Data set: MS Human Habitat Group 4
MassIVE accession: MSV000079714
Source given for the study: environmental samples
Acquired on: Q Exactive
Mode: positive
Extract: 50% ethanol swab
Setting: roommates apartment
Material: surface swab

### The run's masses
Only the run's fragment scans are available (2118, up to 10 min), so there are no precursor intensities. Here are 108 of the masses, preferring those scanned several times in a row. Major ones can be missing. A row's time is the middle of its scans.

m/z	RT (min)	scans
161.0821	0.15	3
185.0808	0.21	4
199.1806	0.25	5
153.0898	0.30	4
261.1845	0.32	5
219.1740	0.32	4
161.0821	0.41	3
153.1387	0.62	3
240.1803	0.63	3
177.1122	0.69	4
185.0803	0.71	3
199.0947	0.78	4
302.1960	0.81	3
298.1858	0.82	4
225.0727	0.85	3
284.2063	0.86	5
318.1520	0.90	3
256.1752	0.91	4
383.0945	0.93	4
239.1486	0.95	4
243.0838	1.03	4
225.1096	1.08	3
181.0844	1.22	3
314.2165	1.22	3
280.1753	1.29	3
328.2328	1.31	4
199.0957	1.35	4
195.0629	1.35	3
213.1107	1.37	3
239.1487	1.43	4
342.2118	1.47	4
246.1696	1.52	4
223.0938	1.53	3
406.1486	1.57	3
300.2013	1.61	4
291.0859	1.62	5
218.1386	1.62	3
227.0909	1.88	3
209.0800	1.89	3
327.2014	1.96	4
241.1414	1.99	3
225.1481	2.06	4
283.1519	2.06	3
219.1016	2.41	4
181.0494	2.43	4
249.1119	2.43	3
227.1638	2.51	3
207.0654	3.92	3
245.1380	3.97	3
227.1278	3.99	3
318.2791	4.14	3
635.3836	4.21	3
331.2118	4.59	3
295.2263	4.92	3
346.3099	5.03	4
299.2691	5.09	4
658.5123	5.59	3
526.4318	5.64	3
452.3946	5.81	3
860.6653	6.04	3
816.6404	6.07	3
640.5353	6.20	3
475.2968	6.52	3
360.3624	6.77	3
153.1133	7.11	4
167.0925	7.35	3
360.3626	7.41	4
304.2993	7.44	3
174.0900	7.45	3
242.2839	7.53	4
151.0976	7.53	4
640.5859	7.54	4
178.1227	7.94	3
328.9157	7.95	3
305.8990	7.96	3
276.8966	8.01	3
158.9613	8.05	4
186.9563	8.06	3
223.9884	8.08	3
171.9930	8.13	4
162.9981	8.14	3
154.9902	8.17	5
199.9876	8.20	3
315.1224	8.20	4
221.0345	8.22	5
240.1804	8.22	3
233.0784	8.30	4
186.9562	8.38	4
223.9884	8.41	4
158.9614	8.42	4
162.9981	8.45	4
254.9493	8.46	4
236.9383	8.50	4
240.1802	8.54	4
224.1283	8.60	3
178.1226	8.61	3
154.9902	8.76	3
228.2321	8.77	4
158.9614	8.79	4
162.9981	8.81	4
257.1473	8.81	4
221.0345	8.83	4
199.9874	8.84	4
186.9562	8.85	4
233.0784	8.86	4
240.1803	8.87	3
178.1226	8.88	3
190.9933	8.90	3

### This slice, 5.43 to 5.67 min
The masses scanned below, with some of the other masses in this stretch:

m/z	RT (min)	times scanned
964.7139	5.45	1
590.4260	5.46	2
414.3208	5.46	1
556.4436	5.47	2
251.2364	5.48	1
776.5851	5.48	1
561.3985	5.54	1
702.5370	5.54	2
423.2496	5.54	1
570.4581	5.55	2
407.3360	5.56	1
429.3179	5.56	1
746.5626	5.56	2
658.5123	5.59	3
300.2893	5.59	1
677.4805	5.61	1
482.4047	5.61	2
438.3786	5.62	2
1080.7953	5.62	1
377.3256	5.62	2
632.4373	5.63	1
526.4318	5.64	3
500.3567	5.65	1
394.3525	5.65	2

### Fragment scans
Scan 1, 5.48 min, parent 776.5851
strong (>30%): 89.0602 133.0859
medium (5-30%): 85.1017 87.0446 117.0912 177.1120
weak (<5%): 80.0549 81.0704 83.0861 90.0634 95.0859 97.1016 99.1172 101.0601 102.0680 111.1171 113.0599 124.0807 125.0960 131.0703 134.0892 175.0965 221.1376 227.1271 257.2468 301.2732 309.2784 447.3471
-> Fragments with one fitting formula: 117.0912 C6H13O2+, 89.0602 C4H9O2+, 87.0446 C4H7O2+, 85.1017 C6H13+. Commonly read as 89.0602 (polyethylene glycol unit), though other structures fit. No confident formula. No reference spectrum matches.

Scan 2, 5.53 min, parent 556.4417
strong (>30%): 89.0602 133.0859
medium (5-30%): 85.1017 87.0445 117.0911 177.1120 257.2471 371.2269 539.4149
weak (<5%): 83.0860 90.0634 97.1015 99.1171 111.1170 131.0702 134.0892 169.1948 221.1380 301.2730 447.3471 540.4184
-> [M+NH4]+ of C28H58O9; a weak lead is Octaethylene glycol monododecyl ether, CCCCCCCCCCCCOCCOCCOCCOCCOCCOCCOCCOCCO or something close to it. Class: Organooxygen compounds.
Peak assignments:
- 85.1017 = C6H13+
- 87.0445 = C4H7O2+
- 89.0602 = C4H9O2+
- 97.1015 = C7H13+
- 117.0911 = C6H13O2+
- 177.1120 = C8H17O4+
- 257.2471 = C16H33O2+
- 301.2730 = C18H37O3+
- 371.2269 = C16H35O9+
- 539.4149 = C28H59O9+

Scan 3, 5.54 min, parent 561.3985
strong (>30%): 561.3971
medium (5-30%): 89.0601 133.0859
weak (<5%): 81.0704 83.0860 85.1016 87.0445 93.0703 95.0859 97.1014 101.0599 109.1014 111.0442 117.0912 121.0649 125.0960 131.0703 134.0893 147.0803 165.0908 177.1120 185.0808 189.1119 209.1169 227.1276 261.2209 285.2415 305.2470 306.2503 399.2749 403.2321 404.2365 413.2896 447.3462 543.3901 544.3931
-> Comes out with scan 2, and the two masses fit one molecule, C28H58O9, as [M+NH4]+ there and [M+Na]+ here. [M+Na]+ of C28H58O9; a weak lead is Octaethylene glycol monododecyl ether, CCCCCCCCCCCCOCCOCCOCCOCCOCCOCCOCCOCCO or something close to it. This ion alone may not settle the call.
Peak assignments:
- 81.0704 = C6H9+
- 83.0860 = C6H11+
- 85.1016 = C6H13+
- 87.0445 = C4H7O2+
- 89.0601 = C4H9O2+
- 93.0703 = C7H9+
- 95.0859 = C7H11+
- 97.1014 = C7H13+
- 101.0599 = C5H9O2+
- 109.1014 = C8H13+
- 111.0442 = C6H7O2+
- 117.0912 = C6H13O2+
- 121.0649 = C8H9O+
- 125.0960 = C8H13O+
- 131.0703 = C6H11O3+
- 147.0803 = C10H11O+
- 165.0908 = C10H13O2+
- 177.1120 = C8H17O4+
- 185.0808 = C9H13O4+
- 189.1119 = C9H17O4+
- 209.1169 = C12H17O3+
- 227.1276 = C12H19O4+
- 261.2209 = C18H29O+
- 285.2415 = C17H33O3+
- 403.2321 = C18H36NaO8+
- 413.2896 = C21H42NaO6+
- 543.3901 = C28H56NaO8+
- 561.3971 = C28H58NaO9+ precursor

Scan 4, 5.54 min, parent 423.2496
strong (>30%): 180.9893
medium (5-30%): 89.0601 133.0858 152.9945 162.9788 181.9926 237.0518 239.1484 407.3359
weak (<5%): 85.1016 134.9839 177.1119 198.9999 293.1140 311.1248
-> Tentatively dibutyl 2-dibutoxyphosphorylbutanedioate, CCCCOC(=O)CC(C(=O)OCCCC)P(=O)(OCCCC)OCCCC (C20H39O7P, [M+H]+).
Peak assignments:
- 85.1016 = C6H13+
- 89.0601 = C4H9O2+
- 152.9945 = C3H6O5P+
- 162.9788 = C4H4O5P+
- 180.9893 = C4H6O6P+
- 198.9999 = C4H8O7P+
- 237.0518 = C8H14O6P+
- 311.1248 = C12H24O7P+
Possible structures for C20H39O7P [M+H]+ (probability):
- dibutyl 2-dibutoxyphosphorylbutanedioate, CCCCOC(=O)CC(C(=O)OCCCC)P(=O)(OCCCC)OCCCC: 54%
- none of these: 46%

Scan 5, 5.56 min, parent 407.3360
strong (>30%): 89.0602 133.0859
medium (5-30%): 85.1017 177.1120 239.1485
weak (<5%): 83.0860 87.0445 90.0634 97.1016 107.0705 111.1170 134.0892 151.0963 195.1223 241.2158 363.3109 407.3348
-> Level 3: C22H46O6 | [M+H]+ | Laureth-5 or isomer | CCCCCCCCCCCCOCCOCCOCCOCCOCCO The spectrum does not place double bonds or branches.
Peak assignments:
- 85.1017 = C6H13+
- 97.1016 = C7H13+
- 111.1170 = C8H15+
- 151.0963 = C6H15O4+
- 195.1223 = C8H19O5+
- 239.1485 = C10H23O6+
- 407.3348 = C22H47O6+ precursor

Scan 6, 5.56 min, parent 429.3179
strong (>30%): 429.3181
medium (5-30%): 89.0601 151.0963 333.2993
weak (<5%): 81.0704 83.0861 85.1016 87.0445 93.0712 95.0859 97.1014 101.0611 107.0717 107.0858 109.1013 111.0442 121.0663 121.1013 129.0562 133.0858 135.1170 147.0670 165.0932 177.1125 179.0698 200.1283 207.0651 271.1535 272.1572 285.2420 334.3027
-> Elutes with scan 5, and the two masses fit one molecule, C22H46O6, as [M+H]+ there and [M+Na]+ here. Without that clue: Fragments with one fitting formula: 135.1170 C10H15+, 121.1013 C9H13+, 111.0442 C6H7O2+, 109.1013 C8H13+, 97.1014 C7H13+, 95.0859 C7H11+, 89.0601 C4H9O2+, 87.0445 C4H7O2+, 85.1016 C6H13+, 83.0861 C6H11+, 81.0704 C6H9+. Commonly read as 89.0601 (polyethylene glycol unit), though other structures fit. No confident formula. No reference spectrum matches.

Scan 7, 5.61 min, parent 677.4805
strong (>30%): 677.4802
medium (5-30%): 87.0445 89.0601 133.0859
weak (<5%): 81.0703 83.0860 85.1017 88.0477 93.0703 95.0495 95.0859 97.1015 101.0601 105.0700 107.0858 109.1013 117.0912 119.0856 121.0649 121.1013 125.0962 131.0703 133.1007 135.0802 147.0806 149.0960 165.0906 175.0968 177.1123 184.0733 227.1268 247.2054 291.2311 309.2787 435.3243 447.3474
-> Best ion formula, uncertain: C34H70NaO11+. This ion alone may not settle the call.
Peak assignments:
- 81.0703 = C6H9+
- 83.0860 = C6H11+
- 85.1017 = C6H13+
- 87.0445 = C4H7O2+
- 89.0601 = C4H9O2+
- 93.0703 = C7H9+
- 95.0859 = C7H11+
- 97.1015 = C7H13+
- 107.0858 = C8H11+
- 109.1013 = C8H13+
- 117.0912 = C6H13O2+
- 119.0856 = C9H11+
- 121.0649 = C8H9O+
- 121.1013 = C9H13+
- 125.0962 = C8H13O+
- 131.0703 = C6H11O3+
- 135.0802 = C9H11O+
- 165.0906 = C10H13O2+
- 175.0968 = C8H15O4+
- 177.1123 = C8H17O4+
- 227.1268 = C10H20NaO4+
- 247.2054 = C17H27O+
- 677.4802 = C34H70NaO11+ precursor

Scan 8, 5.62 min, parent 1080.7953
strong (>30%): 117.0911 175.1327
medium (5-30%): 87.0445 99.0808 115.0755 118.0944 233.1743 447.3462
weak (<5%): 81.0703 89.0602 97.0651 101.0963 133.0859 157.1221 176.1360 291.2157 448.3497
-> Tentatively CC(O)COC(C)COC(C)COC(C)COC(C)COC(C)COC(C)COC(C)COC(C)COC(C)COC(C)COC(C)COC(C)COC(C)COC(C)COC(C)COC(C)COC(C)CO (C54H110O19, [M+NH4]+).
Peak assignments:
- 87.0445 = C4H7O2+
- 99.0808 = C6H11O+
- 101.0963 = C6H13O+
- 115.0755 = C6H11O2+
- 117.0911 = C6H13O2+
- 175.1327 = C9H19O3+
- 233.1743 = C12H25O4+
- 447.3462 = C28H47O4+
Possible structures for C54H110O19 [M+NH4]+ (probability):
- CC(O)COC(C)COC(C)COC(C)COC(C)COC(C)COC(C)COC(C)COC(C)COC(C)COC(C)COC(C)COC(C)COC(C)COC(C)COC(C)COC(C)COC(C)CO: 63%
- none of these: 37%

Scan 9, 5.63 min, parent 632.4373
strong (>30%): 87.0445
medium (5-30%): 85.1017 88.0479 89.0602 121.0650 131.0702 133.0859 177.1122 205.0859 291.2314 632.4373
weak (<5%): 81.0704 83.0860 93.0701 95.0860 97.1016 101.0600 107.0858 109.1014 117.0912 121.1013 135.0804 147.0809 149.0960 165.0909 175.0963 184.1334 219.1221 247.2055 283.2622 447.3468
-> Tentatively CCCCCCCCCc1ccc(OCCOCCOCCOCCOCCOCCOCCOCCOC(C)=O)cc1 (C33H58O10, [M+NH4]+).
Peak assignments:
- 85.1017 = C6H13+
- 87.0445 = C4H7O2+
- 89.0602 = C4H9O2+
- 95.0860 = C7H11+
- 121.0650 = C8H9O+
- 131.0702 = C6H11O3+
- 175.0963 = C8H15O4+
- 177.1122 = C8H17O4+
- 205.0859 = C12H13O3+
- 247.2055 = C17H27O+
- 291.2314 = C19H31O2+
- 632.4373 = C33H62NO10+ precursor
Possible structures for C33H58O10 [M+NH4]+ (probability):
- CCCCCCCCCc1ccc(OCCOCCOCCOCCOCCOCCOCCOCCOC(C)=O)cc1: 62%
- CCCCCCCCCc1ccc(OCCOCCOCCOCCOCCOCCOCCOCCOCC=O)cc1: 5%
- none of these: 33%

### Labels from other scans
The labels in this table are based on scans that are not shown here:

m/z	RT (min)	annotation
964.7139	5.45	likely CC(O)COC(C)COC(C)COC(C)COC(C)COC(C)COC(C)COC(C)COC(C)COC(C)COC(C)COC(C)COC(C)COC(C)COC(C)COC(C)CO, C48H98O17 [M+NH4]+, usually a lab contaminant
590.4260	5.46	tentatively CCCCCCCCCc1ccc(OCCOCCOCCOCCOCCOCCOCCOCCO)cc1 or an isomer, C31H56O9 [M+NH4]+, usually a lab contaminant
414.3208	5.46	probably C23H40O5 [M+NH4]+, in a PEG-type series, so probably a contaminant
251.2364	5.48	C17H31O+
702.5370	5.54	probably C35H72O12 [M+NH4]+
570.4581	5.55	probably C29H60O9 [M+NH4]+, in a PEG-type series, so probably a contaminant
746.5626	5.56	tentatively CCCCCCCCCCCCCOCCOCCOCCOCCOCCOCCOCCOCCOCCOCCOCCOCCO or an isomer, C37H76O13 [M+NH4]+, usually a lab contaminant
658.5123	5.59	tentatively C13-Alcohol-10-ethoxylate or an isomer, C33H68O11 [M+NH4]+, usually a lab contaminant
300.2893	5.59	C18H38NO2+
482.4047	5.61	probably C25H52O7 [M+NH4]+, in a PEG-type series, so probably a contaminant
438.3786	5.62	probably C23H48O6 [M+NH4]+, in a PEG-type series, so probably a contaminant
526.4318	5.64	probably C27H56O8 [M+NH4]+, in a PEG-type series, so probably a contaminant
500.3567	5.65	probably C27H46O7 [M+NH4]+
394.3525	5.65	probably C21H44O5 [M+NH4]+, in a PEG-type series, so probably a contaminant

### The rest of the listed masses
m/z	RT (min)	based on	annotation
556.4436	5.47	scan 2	tentatively Octaethylene glycol monododecyl ether or an isomer, C28H58O9 [M+NH4]+, usually a lab contaminant
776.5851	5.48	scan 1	unknown
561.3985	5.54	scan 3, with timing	probably [M+Na]+ of the molecule that gives 556.4436 (tentatively Octaethylene glycol monododecyl ether or an isomer), usually a lab contaminant
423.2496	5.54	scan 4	tentatively dibutyl 2-dibutoxyphosphorylbutanedioate, C20H39O7P [M+H]+, usually a lab contaminant
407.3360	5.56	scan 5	tentatively Laureth-5 or an isomer, C22H46O6 [M+H]+, usually a lab contaminant
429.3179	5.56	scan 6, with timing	probably [M+Na]+ of the molecule that gives 407.3360 (tentatively Laureth-5 or an isomer), usually a lab contaminant
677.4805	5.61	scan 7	tentatively C34H70NaO11+
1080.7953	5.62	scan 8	tentatively CC(O)COC(C)COC(C)COC(C)COC(C)COC(C)COC(C)COC(C)COC(C)COC(C)COC(C)COC(C)COC(C)COC(C)COC(C)COC(C)COC(C)COC(C)CO, C54H110O19 [M+NH4]+, usually a lab contaminant
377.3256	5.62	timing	probably [M+H]+ of the molecule that gives 394.3525 (C21H44O5), in a PEG-type series, so probably a contaminant
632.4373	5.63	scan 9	tentatively CCCCCCCCCc1ccc(OCCOCCOCCOCCOCCOCCOCCOCCOC(C)=O)cc1, C33H58O10 [M+NH4]+, usually a lab contaminant

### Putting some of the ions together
- At 5.47 min, 2 masses probably come from one molecule, tentatively Octaethylene glycol monododecyl ether or an isomer (C28H58O9), usually a lab contaminant: 556.4436 [M+NH4]+ and 561.3985 [M+Na]+.
- At 5.56 min, 2 masses probably come from one molecule, tentatively Laureth-5 or an isomer (C22H46O6), usually a lab contaminant: 407.3360 [M+H]+ and 429.3179 [M+Na]+.
- At 5.65 min, 2 masses probably come from one molecule, C21H44O5, in a PEG-type series, so probably a contaminant: 394.3525 [M+NH4]+ and 377.3256 [M+H]+.